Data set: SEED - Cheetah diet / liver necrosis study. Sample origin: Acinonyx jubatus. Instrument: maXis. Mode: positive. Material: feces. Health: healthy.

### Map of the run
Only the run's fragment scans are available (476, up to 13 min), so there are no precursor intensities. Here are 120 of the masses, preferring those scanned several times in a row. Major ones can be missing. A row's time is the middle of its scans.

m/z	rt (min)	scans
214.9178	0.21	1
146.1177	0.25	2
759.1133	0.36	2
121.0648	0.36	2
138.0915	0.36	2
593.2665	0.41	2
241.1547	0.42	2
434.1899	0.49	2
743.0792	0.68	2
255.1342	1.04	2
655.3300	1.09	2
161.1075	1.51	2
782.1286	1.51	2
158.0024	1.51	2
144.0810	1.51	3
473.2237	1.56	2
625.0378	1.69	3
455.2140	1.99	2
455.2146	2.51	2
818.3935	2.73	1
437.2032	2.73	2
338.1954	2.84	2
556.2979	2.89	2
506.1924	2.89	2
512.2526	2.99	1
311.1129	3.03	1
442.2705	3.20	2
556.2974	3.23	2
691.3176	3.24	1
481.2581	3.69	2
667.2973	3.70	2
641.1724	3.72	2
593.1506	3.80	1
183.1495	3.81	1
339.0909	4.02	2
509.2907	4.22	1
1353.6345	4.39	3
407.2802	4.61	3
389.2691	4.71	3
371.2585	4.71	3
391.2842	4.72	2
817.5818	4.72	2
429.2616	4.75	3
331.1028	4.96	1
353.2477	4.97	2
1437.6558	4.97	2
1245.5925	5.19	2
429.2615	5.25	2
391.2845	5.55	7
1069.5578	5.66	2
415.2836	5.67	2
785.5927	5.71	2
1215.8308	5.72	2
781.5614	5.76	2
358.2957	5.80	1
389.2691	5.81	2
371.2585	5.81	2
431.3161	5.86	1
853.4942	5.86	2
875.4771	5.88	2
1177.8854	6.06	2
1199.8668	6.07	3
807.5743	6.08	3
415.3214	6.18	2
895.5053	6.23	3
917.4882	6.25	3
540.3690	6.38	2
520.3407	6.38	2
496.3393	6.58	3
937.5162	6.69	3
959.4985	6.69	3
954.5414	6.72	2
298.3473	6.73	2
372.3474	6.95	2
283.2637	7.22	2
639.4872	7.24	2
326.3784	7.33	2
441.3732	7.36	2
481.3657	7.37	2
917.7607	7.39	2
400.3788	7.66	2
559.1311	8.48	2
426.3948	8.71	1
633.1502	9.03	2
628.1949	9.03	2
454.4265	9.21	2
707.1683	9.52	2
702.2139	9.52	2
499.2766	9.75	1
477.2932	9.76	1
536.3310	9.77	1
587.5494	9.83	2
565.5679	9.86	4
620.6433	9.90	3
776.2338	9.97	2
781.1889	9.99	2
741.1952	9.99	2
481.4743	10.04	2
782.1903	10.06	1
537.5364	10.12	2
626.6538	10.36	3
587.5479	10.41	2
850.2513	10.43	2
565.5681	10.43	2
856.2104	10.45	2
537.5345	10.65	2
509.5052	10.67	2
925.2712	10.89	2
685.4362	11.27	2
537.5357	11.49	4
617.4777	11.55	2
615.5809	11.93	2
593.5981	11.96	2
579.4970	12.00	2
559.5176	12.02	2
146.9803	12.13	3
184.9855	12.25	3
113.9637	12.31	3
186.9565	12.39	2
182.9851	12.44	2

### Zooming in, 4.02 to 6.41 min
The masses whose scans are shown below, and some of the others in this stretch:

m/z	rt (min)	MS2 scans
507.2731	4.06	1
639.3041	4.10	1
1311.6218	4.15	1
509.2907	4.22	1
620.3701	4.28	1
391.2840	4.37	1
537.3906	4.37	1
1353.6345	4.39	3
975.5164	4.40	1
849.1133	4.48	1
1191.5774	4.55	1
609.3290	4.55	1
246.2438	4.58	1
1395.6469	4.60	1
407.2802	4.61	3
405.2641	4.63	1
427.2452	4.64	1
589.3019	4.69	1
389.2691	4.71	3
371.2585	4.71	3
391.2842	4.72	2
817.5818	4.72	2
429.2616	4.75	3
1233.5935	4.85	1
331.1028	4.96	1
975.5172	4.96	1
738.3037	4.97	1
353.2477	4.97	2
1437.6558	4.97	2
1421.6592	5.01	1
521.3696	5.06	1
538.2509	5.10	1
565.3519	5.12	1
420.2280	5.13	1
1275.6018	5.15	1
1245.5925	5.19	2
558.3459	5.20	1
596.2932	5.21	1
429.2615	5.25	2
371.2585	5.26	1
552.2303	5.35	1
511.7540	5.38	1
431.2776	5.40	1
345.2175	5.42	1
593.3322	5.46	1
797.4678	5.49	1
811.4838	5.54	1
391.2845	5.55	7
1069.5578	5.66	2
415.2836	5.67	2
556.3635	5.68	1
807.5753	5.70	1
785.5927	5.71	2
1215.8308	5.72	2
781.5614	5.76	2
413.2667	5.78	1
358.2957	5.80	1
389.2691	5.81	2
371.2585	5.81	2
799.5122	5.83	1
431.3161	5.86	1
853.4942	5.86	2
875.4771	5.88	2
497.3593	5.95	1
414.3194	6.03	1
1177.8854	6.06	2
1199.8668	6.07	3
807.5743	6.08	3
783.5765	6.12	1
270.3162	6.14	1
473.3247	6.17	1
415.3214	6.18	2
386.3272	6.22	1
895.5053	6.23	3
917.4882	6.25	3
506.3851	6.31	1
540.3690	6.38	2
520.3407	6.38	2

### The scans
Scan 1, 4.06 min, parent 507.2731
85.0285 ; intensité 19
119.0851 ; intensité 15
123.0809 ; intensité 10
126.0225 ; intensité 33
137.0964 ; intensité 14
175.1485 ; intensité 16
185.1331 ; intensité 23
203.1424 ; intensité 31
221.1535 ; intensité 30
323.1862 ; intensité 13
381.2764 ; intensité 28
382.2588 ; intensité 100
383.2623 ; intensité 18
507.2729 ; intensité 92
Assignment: Best ion formula, uncertain: C23H43N2O8S+. Confidence 0.51.
Annotated peaks: 85.0285: C4H5O2+; 119.0851: C9H11+; 123.0809: C8H11O+; 126.0225: C2H8NO3S+; 137.0964: C9H13O+; 175.1485: C13H19+; 185.1331: C14H17+; 203.1424: C14H19O+; 221.1535: C14H21O2+; 323.1862: C18H27O5+; 381.2764: C21H37N2O4+ (loss of C2H6O4S); 382.2588: C21H36NO5+ (loss of C2H7NO3S); 507.2729: precursor

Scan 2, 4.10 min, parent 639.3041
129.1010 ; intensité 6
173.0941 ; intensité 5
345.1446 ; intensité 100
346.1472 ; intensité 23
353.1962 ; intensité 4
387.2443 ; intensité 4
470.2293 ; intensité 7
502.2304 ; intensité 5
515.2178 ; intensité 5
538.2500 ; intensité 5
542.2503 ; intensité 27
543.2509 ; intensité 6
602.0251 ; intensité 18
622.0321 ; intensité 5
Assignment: Best ion formula, uncertain: C33H43N4O9+. Confidence 0.77.
Annotated peaks: 345.1446: C18H21N2O5+; 353.1962: C19H29O6+; 470.2293: C25H32N3O6+ (loss of C8H11NO3); 515.2178: C30H31N2O6+; 542.2503: C28H36N3O8+ (loss of C5H7NO)

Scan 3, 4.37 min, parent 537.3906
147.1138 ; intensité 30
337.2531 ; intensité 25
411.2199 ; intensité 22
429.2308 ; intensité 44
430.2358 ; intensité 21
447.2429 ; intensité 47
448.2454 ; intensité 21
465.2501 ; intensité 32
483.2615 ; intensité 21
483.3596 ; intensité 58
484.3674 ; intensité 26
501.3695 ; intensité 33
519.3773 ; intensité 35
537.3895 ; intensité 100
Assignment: Ion C30H53N2O6+, likely [M+H]+ of C30H52N2O6; structure open.

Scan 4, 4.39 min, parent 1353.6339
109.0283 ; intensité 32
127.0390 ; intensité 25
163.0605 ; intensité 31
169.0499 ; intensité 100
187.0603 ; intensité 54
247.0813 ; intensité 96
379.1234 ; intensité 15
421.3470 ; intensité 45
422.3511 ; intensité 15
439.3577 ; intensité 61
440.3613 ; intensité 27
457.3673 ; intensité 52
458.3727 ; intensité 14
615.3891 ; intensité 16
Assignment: Ion C63H101O31+, likely [M+H]+ of C63H100O31; structure open. Confidence 0.89. Class: Organooxygen compounds.
Annotated peaks: 109.0283: C6H5O2+; 127.0390: C6H7O3+; 163.0605: C6H11O5+; 169.0499: C8H9O4+; 187.0603: C8H11O5+; 247.0813: C10H15O7+; 379.1234: C15H23O11+; 421.3470: C30H45O+; 439.3577: C30H47O2+; 457.3673: C30H49O3+
Candidates for C63H100O31 [M+H]+, with the chance of each: CC(=O)OCC1OC(OC2C(O)COC(OC3C(O)C(C)(C)CC4C5=CCC6C7(C)CCC(OC8OC(C(=O)O)C(O)C(O)C8OC8OC(CO)C(O)C(O)C8OC8OC(CO)C(O)C(O)C8O)C(C)(CO)C7CCC6(C)C5(C)CCC43C)C2O)C(O)C(O)C1OC(C)=O (in silico): 7%; CC(=O)OCC1OC(OC2C(O)COC(OC3C(O)C(C)(C)CC4C5=CCC6C7(C)CCC(OC8OC(C(=O)O)C(O)C(O)C8OC8OC(CO)C(O)C(O)C8OC8OC(CO)C(O)C(O)C8O)C(C)(CO)C7CCC6(C)C5(C)CCC43C)C2O)C(O)C(OC(C)=O)C1O (in silico): 5%; something else: 88%

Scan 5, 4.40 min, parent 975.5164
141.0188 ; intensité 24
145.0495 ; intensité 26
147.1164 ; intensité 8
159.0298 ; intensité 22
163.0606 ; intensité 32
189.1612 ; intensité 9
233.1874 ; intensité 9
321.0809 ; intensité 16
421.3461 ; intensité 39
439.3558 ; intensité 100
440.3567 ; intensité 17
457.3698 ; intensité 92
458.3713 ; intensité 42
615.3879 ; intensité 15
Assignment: Ion C48H79O20+, likely [M+H]+ of C48H78O20; structure open. Confidence 0.93.
Annotated peaks: 141.0188: C6H5O4+; 145.0495: C6H9O4+; 147.1164: C11H15+; 159.0298: C6H7O5+; 163.0606: C6H11O5+; 321.0809: C12H17O10+; 421.3461: C30H45O+; 457.3698: C30H49O3+; 615.3879: C36H55O8+

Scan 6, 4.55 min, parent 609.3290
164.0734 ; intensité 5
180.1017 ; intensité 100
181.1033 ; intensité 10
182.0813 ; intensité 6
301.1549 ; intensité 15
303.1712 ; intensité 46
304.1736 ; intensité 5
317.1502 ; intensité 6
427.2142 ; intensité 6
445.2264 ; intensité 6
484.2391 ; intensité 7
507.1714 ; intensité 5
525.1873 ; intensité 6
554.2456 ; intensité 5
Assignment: Ion C33H45N4O7+, likely [M+H]+ of C33H44N4O7; structure open. Confidence 0.84.
Annotated peaks: 180.1017: C10H14NO2+; 182.0813: C9H12NO3+; 301.1549: C17H21N2O3+; 303.1712: C17H23N2O3+; 317.1502: C17H21N2O4+; 445.2264: C31H29N2O+

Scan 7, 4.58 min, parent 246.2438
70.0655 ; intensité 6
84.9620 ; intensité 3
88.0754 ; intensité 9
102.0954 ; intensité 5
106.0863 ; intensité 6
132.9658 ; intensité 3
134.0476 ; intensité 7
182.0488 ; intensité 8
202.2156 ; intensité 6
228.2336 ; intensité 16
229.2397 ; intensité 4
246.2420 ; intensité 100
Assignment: Ion formula C14H32NO2+; adduct and structure open.

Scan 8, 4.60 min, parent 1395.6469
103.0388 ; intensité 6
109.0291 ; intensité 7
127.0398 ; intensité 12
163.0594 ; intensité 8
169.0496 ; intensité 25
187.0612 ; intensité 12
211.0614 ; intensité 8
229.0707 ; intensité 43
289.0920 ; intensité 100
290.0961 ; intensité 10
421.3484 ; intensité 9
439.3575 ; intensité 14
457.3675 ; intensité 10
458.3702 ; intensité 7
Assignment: Small ions: 127.0398 C6H7O3+, 109.0291 C6H5O2+, 103.0388 C4H7O3+.

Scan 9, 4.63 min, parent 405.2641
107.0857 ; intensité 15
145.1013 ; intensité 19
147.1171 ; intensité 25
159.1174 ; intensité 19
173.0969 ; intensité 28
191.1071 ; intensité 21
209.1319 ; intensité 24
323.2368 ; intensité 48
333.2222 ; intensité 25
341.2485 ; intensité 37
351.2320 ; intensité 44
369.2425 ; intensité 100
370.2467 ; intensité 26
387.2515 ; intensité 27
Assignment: Level 3: C24H36O5 | [M+H]+ | 3a-7,12-diketo-cholanic-acid or isomer | CC(CCC(=O)O)C1CCC2C3C(=O)CC4CC(O)CCC4(C)C3CC(=O)C12C. Compound class: Lipids and lipid-like molecules > Steroids and steroid derivatives.
Annotated peaks: 107.0857: C8H11+; 145.1013: C11H13+; 147.1171: C11H15+; 159.1174: C12H15+; 209.1319: C16H17+; 323.2368: C23H31O+; 333.2222: C24H29O+; 341.2485: C23H33O2+ (loss of CH2O2 + H2O); 351.2320: C24H31O2+ (loss of 3 H2O); 369.2425: C24H33O3+ (loss of 2 H2O)

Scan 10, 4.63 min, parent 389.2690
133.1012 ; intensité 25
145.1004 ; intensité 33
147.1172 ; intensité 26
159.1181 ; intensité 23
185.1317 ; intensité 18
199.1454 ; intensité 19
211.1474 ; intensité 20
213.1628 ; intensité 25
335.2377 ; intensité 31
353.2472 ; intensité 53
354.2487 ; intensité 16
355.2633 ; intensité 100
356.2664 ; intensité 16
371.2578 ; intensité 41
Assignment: Ion formula C24H37O4+; adduct and structure open. Confidence 1.00. Class: Steroids and steroid derivatives.
Annotated peaks: 133.1012: C10H13+; 145.1004: C11H13+; 147.1172: C11H15+; 335.2377: C24H31O+ (loss of 3 H2O); 353.2472: C24H33O2+ (loss of 2 H2O); 371.2578: C24H35O3+ (loss of H2O)

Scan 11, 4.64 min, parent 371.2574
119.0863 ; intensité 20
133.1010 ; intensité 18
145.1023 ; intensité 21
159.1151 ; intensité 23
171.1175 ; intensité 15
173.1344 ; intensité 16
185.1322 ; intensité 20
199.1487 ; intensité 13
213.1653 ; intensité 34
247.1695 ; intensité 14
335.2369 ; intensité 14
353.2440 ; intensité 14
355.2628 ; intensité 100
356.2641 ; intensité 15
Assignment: Ion formula C24H35O3+; adduct and structure open.

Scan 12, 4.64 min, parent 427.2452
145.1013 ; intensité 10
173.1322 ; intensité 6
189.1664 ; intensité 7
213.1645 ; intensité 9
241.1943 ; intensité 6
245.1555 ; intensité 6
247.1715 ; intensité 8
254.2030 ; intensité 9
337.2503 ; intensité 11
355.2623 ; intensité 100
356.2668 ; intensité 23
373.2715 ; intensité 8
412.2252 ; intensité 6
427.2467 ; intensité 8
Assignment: Comes out with scan 9, and together they fit one molecule, C24H36O5, as [M+H]+ there and [M+Na]+ here. The ion is then C24H36NaO5+.
Annotated peaks: 145.1013: C11H13+; 173.1322: C13H17+; 213.1645: C16H21+; 337.2503: C22H34NaO+ (loss of C2H2O4); 427.2467: precursor

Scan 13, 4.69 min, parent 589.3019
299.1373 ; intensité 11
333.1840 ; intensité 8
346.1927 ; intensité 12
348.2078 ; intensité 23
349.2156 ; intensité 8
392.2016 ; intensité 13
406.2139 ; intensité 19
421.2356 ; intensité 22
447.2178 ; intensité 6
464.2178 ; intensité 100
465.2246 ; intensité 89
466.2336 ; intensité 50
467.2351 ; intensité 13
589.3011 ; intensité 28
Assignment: Ion C33H41N4O6+, likely [M+H]+ of C33H40N4O6; structure open. Confidence 0.87. Class: Tetrapyrroles and derivatives.
Annotated peaks: 299.1373: C14H21NO6+•; 346.1927: C22H24N3O+; 348.2078: C22H26N3O+; 392.2016: C28H26NO+ (loss of C5H15N3O5); 406.2139: C24H28N3O3+ (loss of C9H13NO3); 421.2356: C22H33N2O6+ (loss of C11H8N2); 447.2178: C28H31O5+ (loss of C5H10N4O); 464.2178: C26H30N3O5+ (loss of C7H11NO); 466.2336: C26H32N3O5+ (loss of C7H9NO); 589.3011: precursor
Candidates for C33H40N4O6 [M+H]+, with the chance of each: CC=C1C(=CC2=NC(=Cc3[nH]c(CC4NC(=O)C(CC)=C4C)c(C)c3CCC(=O)O)C(CCC(=O)O)=C2C)NC(=O)C1C (in silico): 13%; something else: 87%

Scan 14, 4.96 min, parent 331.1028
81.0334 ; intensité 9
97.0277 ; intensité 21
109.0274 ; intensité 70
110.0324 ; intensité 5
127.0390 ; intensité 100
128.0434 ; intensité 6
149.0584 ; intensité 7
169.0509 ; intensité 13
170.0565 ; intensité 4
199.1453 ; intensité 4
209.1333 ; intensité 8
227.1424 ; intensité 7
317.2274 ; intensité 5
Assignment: Best ion formula, uncertain: C14H19O9+. A better scan would help confirm this. Confidence 0.78.
Annotated peaks: 81.0334: C5H5O+; 97.0277: C5H5O2+; 127.0390: C6H7O3+

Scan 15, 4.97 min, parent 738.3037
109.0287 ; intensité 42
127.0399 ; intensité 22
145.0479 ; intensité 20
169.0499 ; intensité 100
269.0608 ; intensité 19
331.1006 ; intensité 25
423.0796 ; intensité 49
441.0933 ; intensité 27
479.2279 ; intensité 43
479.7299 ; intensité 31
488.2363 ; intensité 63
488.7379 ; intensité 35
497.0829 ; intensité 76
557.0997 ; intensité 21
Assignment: Small ions: 169.0499 C8H9O4+, 109.0287 C6H5O2+.

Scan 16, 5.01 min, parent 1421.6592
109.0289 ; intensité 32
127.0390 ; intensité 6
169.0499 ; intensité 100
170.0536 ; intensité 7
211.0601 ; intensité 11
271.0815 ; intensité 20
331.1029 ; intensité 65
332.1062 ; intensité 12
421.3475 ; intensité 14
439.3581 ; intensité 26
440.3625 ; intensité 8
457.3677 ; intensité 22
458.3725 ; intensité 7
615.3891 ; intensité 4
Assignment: Small ions: 169.0499 C8H9O4+, 127.0390 C6H7O3+, 109.0289 C6H5O2+.

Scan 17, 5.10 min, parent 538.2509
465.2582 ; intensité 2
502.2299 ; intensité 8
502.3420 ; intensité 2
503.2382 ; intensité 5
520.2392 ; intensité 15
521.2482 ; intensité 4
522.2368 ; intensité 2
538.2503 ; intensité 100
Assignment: Best ion formula, uncertain: C30H34F2N3O4+. A better scan would help confirm this.

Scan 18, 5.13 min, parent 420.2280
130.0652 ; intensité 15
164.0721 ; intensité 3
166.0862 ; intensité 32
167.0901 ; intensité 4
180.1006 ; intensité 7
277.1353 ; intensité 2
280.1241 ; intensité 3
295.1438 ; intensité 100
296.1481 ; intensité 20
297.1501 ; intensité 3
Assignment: Best ion formula, uncertain: C25H30N3O3+. Confidence 0.61.
Annotated peaks: 130.0652: C9H8N+; 166.0862: C9H12NO2+; 295.1438: C18H19N2O2+ (loss of C7H11NO)

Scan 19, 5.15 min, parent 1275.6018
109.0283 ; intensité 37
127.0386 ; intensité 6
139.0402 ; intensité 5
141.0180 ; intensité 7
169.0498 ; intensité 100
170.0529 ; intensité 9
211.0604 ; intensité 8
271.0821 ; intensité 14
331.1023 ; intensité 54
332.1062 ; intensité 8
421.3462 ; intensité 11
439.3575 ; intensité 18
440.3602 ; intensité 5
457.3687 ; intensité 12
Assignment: Likely Soyasaponin Af, CC(=O)OCC1OC(OC2C(O)COC(OC3C(O)C(C)(C)CC4C5=CCC6C7(C)CCC(OC8OC(C(=O)O)C(O)C(O)C8OC8OC(CO)C(O)C(O)C8O)C(C)(CO)C7CCC6(C)C5(C)CCC43C)C2O)C(OC(C)=O)C(OC(C)=O)C1OC(C)=O or a close isomer (C61H94O28, [M+H]+). Confidence 0.78. Class: Organooxygen compounds.
Annotated peaks: 109.0283: C6H5O2+; 127.0386: C6H7O3+; 141.0180: C6H5O4+; 169.0498: C8H9O4+; 211.0604: C10H11O5+; 271.0821: C12H15O7+; 331.1023: C14H19O9+; 421.3462: C30H45O+; 439.3575: C30H47O2+; 457.3687: C30H49O3+

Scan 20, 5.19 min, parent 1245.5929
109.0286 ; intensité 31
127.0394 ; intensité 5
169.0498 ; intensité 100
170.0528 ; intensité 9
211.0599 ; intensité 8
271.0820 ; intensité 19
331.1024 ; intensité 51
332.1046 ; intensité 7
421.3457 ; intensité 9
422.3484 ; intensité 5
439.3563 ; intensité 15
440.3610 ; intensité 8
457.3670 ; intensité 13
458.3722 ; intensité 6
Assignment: Tentatively Soyasaponin Ah, CC(=O)OCC1OC(OC2C(O)COC(OC3C(O)C(C)(C)CC4C5=CCC6C7(C)CCC(OC8OC(C(=O)O)C(O)C(O)C8OC8OCC(O)C(O)C8O)C(C)(CO)C7CCC6(C)C5(C)CCC43C)C2O)C(OC(C)=O)C(OC(C)=O)C1OC(C)=O or a related isomer (C60H92O27, [M+H]+). Confidence 0.69.
Annotated peaks: 109.0286: C6H5O2+; 127.0394: C6H7O3+; 169.0498: C8H9O4+; 211.0599: C10H11O5+; 271.0820: C12H15O7+; 331.1024: C14H19O9+; 421.3457: C30H45O+; 439.3563: C30H47O2+; 457.3670: C30H49O3+

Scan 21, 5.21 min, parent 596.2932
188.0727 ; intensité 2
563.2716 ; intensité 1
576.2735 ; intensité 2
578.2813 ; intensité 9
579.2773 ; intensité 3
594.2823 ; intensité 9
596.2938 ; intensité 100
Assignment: Best ion formula, uncertain: C26H46NO14+. A better scan would help confirm this.

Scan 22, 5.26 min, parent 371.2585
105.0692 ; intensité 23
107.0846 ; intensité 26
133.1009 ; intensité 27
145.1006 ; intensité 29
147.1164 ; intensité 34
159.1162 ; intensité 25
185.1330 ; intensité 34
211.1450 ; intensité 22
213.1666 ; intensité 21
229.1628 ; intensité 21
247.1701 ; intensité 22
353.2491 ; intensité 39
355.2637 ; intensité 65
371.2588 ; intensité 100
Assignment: Ion C24H35O3+, likely [M+H-2H2O]+ of C24H38O5; structure open. Confidence 0.84. Class: Steroids and steroid derivatives.
Annotated peaks: 105.0692: C8H9+; 133.1009: C10H13+; 145.1006: C11H13+; 147.1164: C11H15+; 159.1162: C12H15+; 185.1330: C14H17+ (loss of C10H18O3); 247.1701: C16H23O2+ (loss of C8H12O); 353.2491: C24H33O2+ (loss of H2O); 371.2588: precursor
Candidates for C24H38O5 [M+H-2H2O]+, with the chance of each: 3-Dehydrocholic acid, CC(CCC(=O)O)C1CCC2C3C(O)CC4CC(=O)CCC4(C)C3CC(O)C12C: 19%; CC(CCC(=O)O)C1CCC2C3CCC4CC(O)CC(=O)C4(C)C3CC(O)C12C: 5%; something else: 76%

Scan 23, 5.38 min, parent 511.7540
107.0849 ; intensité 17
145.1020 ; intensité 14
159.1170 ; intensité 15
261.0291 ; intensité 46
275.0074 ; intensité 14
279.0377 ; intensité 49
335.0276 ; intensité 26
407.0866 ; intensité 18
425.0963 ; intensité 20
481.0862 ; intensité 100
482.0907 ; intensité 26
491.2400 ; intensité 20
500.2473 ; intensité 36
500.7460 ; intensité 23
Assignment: Small ions: 159.1170 C12H15+, 145.1020 C11H13+.

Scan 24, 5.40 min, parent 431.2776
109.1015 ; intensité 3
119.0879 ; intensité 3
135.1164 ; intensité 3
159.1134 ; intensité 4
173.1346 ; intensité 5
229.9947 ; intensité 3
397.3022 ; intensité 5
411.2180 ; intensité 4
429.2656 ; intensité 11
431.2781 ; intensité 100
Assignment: Ion formula C24H40NaO5+; adduct and structure open. A better scan would help confirm this.

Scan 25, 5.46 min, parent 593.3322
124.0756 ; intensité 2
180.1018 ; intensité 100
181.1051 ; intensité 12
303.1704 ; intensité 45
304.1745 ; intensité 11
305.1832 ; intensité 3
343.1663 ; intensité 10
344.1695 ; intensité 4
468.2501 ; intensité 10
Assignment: Tentatively Urobilinogen, CCC1=C(C)C(Cc2[nH]c(Cc3[nH]c(CC4NC(=O)C(C)=C4CC)c(C)c3CCC(=O)O)c(CCC(=O)O)c2C)NC1=O (C33H44N4O6, [M+H]+). Confidence 0.65. Class: Tetrapyrroles and derivatives.
Annotated peaks: 180.1018: C10H14NO2+; 303.1704: C17H23N2O3+; 343.1663: C19H23N2O4+; 468.2501: C26H34N3O5+ (loss of C7H11NO)
Candidates for C33H44N4O6 [M+H]+, with the chance of each: Urobilinogen, CCC1=C(C)C(Cc2[nH]c(Cc3[nH]c(CC4NC(=O)C(C)=C4CC)c(C)c3CCC(=O)O)c(CCC(=O)O)c2C)NC1=O: 65%; CCC1=C(C)C(Cc2[nH]c(Cc3[nH]c(CC4NC(=O)C(CC)=C4C)c(C)c3CCC(=O)O)c(CCC(=O)O)c2C)NC1=O: 6%; something else: 29%

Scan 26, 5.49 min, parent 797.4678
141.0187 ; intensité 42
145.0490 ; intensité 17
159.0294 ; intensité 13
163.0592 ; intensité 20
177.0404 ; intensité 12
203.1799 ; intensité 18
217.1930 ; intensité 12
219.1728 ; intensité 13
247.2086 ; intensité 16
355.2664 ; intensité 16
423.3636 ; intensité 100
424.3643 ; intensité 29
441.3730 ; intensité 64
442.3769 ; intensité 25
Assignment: Tentatively Soyasaponin III, CC1(C)CC(O)C2(C)CCC3(C)C(=CCC4C5(C)CCC(OC6OC(C(=O)O)C(O)C(O)C6OC6OC(CO)C(O)C(O)C6O)C(C)(CO)C5CCC43C)C2C1 or a related isomer (C42H68O14, [M+H]+). A better scan would help confirm this. Confidence 0.51.
Annotated peaks: 141.0187: C6H5O4+; 145.0490: C6H9O4+; 159.0294: C6H7O5+; 177.0404: C6H9O6+; 203.1799: C15H23+; 423.3636: C30H47O+; 441.3730: C30H49O2+
Candidates for C42H68O14 [M+H]+, with the chance of each: Soyasaponin III, CC1(C)CC(O)C2(C)CCC3(C)C(=CCC4C5(C)CCC(OC6OC(C(=O)O)C(O)C(O)C6OC6OC(CO)C(O)C(O)C6O)C(C)(CO)C5CCC43C)C2C1: 26%; something else: 74%

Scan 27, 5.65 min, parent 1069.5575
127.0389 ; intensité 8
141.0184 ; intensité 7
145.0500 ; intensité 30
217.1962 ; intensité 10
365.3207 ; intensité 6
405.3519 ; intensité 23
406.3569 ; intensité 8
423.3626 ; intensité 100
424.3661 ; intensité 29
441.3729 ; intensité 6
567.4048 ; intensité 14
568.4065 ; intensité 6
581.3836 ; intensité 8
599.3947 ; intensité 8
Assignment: Likely Soyasaponin bg, CC1=C(O)C(=O)CC(OC2CC(C)(C)CC3C4=CCC5C6(C)CCC(OC7OC(C(=O)O)C(O)C(O)C7OC7OC(CO)C(O)C(O)C7OC7OC(C)C(O)C(O)C7O)C(C)(CO)C6CCC5(C)C4(C)CCC23C)O1 or a close isomer (C54H84O21, [M+H]+). Confidence 0.72.
Annotated peaks: 127.0389: C6H7O3+; 141.0184: C6H5O4+; 145.0500: C6H9O4+; 217.1962: C16H25+; 365.3207: C27H41+; 405.3519: C30H45+; 423.3626: C30H47O+; 441.3729: C30H49O2+; 599.3947: C36H55O7+

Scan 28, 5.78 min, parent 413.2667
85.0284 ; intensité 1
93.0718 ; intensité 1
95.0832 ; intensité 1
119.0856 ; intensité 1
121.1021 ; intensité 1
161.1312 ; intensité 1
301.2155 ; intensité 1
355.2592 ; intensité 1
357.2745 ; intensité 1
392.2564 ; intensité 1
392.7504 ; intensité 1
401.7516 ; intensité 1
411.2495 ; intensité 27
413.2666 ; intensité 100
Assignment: Best ion formula, uncertain: C24H38NaO4+. A better scan would help confirm this.

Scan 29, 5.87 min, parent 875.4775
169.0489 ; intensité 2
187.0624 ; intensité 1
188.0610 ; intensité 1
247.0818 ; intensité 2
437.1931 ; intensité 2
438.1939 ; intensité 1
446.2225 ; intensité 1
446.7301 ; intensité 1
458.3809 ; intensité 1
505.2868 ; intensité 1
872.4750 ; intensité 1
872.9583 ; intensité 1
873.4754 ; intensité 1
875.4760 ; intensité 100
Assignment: Ion formula C45H72NaO15+; adduct and structure open. This ion alone may not settle the call.

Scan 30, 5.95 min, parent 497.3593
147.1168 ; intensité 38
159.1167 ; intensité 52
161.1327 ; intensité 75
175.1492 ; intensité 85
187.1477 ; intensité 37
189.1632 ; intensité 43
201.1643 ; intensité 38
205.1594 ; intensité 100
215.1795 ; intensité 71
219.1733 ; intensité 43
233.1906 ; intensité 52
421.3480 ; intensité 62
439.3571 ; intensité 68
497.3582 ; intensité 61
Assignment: Small ions: 161.1327 C12H17+, 159.1167 C12H15+, 147.1168 C11H15+.

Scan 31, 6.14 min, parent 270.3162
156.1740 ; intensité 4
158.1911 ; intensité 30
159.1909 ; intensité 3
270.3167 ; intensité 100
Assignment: Likely Dimethyldioctylammonium, CCCCCCCC[N+](C)(C)CCCCCCCC (C18H40N, [M]+). Confidence 0.83. Class: Organonitrogen compounds.
Annotated peaks: 156.1740: C10H22N+ (loss of C8H18); 158.1911: C10H24N+ (loss of C8H16); 270.3167: precursor
Candidates for C18H40N [M]+, with the chance of each: Dimethyldioctylammonium, CCCCCCCC[N+](C)(C)CCCCCCCC: 83%; something else: 17%

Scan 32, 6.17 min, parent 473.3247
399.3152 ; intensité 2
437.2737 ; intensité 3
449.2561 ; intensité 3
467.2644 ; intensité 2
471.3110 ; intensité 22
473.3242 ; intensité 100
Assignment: Best ion formula, uncertain: C27H46NaO5+. A better scan would help confirm this.

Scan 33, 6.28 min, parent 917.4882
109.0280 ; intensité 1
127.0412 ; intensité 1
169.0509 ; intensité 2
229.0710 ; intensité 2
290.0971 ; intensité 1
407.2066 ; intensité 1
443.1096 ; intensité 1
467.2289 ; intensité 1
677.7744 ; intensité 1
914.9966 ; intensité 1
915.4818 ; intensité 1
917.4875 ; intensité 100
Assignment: Ion C47H74NaO16+, likely [M+Na]+ of C47H74O16; structure open. This ion alone may not settle the call. Confidence 0.75.
Annotated peaks: 109.0280: C6H5O2+; 229.0710: C10H13O6+; 407.2066: C22H31O7+; 467.2289: C24H35O9+

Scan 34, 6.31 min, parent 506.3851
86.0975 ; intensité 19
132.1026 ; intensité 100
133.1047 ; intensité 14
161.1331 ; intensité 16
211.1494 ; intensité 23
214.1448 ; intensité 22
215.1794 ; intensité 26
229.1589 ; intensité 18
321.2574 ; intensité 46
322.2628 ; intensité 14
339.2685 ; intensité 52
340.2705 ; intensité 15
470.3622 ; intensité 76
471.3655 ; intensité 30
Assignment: Likely leucinodeoxycholic acid, CC(C)CC(NC(=O)CCC(C)C1CCC2C3CCC4CC(O)CCC4(C)C3CC(O)C12C)C(=O)O or a close isomer (C30H51NO5, [M+H]+). Confidence 0.75. Class: Steroids and steroid derivatives.
Annotated peaks: 86.0975: C5H12N+; 132.1026: C6H14NO2+; 161.1331: C12H17+; 211.1494: C16H19+; 214.1448: C11H20NO3+; 215.1794: C16H23+; 229.1589: C16H21O+; 470.3622: C30H48NO3+ (loss of 2 H2O)

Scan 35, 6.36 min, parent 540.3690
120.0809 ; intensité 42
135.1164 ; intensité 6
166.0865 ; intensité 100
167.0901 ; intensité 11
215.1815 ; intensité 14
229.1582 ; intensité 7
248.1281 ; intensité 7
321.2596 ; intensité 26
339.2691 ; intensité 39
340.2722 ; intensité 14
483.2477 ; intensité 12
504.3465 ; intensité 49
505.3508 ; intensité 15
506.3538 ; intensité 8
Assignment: Likely Phe-DCA, CC(CCC(=O)NC(Cc1ccccc1)C(=O)O)C1CCC2C3CCC4CC(O)CCC4(C)C3CC(O)C12C (C33H49NO5, [M+H]+). Confidence 0.72. Class: Steroids and steroid derivatives.
Annotated peaks: 120.0809: C8H10N+ phenylalanine immonium; 135.1164: C10H15+; 166.0865: C9H12NO2+ (*NC(Cc1ccccc1)C(=O)O); 229.1582: C16H21O+; 248.1281: C14H18NO3+ (*C(C)CCC(=O)NC(Cc1ccccc1)C(=O)O); 339.2691: C24H35O+; 504.3465: C33H46NO3+ (loss of 2 H2O)
Candidates for C33H49NO5 [M+H]+, with the chance of each: Phe-DCA, CC(CCC(=O)NC(Cc1ccccc1)C(=O)O)C1CCC2C3CCC4CC(O)CCC4(C)C3CC(O)C12C: 72%; Phenylalanine conjugated chenodeoxycholic acid, CC(CCC(=O)NC(Cc1ccccc1)C(=O)O)C1CCC2C3C(O)CC4CC(O)CCC4(C)C3CCC12C: 4%; something else: 24%

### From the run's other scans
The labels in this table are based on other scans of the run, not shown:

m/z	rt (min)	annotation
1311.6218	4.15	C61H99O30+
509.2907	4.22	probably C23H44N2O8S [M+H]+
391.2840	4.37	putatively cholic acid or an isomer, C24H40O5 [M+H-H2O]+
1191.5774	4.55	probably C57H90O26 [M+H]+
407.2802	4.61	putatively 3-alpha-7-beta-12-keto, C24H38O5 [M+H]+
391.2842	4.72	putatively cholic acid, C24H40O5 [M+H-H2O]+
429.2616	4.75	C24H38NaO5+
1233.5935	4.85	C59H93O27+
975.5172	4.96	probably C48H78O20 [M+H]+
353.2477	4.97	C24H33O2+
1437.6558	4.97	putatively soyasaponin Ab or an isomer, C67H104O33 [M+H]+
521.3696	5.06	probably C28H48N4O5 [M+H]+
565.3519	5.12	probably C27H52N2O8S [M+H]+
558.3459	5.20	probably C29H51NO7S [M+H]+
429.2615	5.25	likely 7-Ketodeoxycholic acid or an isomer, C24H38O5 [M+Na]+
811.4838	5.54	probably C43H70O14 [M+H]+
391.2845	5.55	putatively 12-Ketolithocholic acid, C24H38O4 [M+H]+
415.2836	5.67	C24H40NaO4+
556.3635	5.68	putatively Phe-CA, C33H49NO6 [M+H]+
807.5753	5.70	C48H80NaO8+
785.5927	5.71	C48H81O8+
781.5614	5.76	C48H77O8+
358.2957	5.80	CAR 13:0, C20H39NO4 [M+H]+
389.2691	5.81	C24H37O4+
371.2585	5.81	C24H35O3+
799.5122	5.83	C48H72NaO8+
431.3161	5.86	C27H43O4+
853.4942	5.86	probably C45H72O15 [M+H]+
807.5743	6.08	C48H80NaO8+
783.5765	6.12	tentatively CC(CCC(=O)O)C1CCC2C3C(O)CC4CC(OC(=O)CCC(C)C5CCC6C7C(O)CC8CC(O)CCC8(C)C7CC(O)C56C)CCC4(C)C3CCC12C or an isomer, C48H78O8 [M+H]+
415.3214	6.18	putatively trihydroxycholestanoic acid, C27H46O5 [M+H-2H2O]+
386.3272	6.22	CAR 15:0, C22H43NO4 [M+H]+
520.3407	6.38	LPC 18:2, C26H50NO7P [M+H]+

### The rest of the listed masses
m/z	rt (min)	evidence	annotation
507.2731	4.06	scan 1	tentatively C23H43N2O8S+
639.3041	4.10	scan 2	tentatively C33H43N4O9+
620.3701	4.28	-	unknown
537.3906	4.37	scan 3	probably C30H52N2O6 [M+H]+
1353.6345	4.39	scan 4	probably C63H100O31 [M+H]+
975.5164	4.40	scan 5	probably C48H78O20 [M+H]+
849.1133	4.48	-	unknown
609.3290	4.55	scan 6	probably C33H44N4O7 [M+H]+
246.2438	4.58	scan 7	probably C14H32NO2+
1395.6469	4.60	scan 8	unknown
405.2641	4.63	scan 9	tentatively 3a-7,12-diketo-cholanic-acid or an isomer, C24H36O5 [M+H]+
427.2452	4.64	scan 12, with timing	probably [M+Na]+ of the molecule that gives 405.2641 (tentatively 3a-7,12-diketo-cholanic-acid or an isomer)
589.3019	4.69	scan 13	probably C33H40N4O6 [M+H]+
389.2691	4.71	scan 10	C24H37O4+
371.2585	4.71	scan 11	probably C24H35O3+
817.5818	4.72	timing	probably [2M+H]+ of the molecule that gives 391.2842 (putatively cholic acid)
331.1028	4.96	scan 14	tentatively C14H19O9+
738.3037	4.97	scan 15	unknown
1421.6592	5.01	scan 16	unknown
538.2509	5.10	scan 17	tentatively C30H34F2N3O4+
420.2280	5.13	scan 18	tentatively C25H30N3O3+
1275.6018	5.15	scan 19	likely Soyasaponin Af or an isomer, C61H94O28 [M+H]+
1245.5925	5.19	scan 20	tentatively Soyasaponin Ah or an isomer, C60H92O27 [M+H]+
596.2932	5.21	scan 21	tentatively C26H46NO14+
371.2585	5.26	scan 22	probably C24H38O5 [M+H-2H2O]+
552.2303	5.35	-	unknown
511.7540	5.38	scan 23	unknown
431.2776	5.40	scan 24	probably C24H40NaO5+
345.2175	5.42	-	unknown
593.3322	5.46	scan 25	tentatively Urobilinogen, C33H44N4O6 [M+H]+
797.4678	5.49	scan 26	tentatively Soyasaponin III or an isomer, C42H68O14 [M+H]+
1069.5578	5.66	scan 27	likely Soyasaponin bg or an isomer, C54H84O21 [M+H]+
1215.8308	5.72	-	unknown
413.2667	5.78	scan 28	tentatively C24H38NaO4+
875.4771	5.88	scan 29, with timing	probably [M+Na]+ of the molecule that gives 853.4942 (C45H72O15)
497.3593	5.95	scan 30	unknown
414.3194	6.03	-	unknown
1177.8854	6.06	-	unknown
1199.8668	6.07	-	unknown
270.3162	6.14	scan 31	likely Dimethyldioctylammonium, C18H40N [M]+, usually a lab contaminant
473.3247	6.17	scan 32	tentatively C27H46NaO5+
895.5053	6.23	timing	probably [M+H]+ of the molecule that gives 917.4882 (C47H74O16)
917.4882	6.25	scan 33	probably C47H74O16 [M+Na]+
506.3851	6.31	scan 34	likely leucinodeoxycholic acid or an isomer, C30H51NO5 [M+H]+
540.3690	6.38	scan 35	likely Phe-DCA, C33H49NO5 [M+H]+

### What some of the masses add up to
- At 4.63 min, 2 masses probably come from one molecule, tentatively 3a-7,12-diketo-cholanic-acid or an isomer (C24H36O5): 405.2641 [M+H]+ and 427.2452 [M+Na]+.
- At 4.72 min, 2 masses probably come from one molecule, putatively cholic acid (C24H40O5): 391.2842 [M+H-H2O]+ and 817.5818 [2M+H]+.
- At 5.86 min, 2 masses probably come from one molecule, C45H72O15: 853.4942 [M+H]+ and 875.4771 [M+Na]+.
- At 6.25 min, 2 masses probably come from one molecule, C47H74O16: 917.4882 [M+Na]+ and 895.5053 [M+H]+.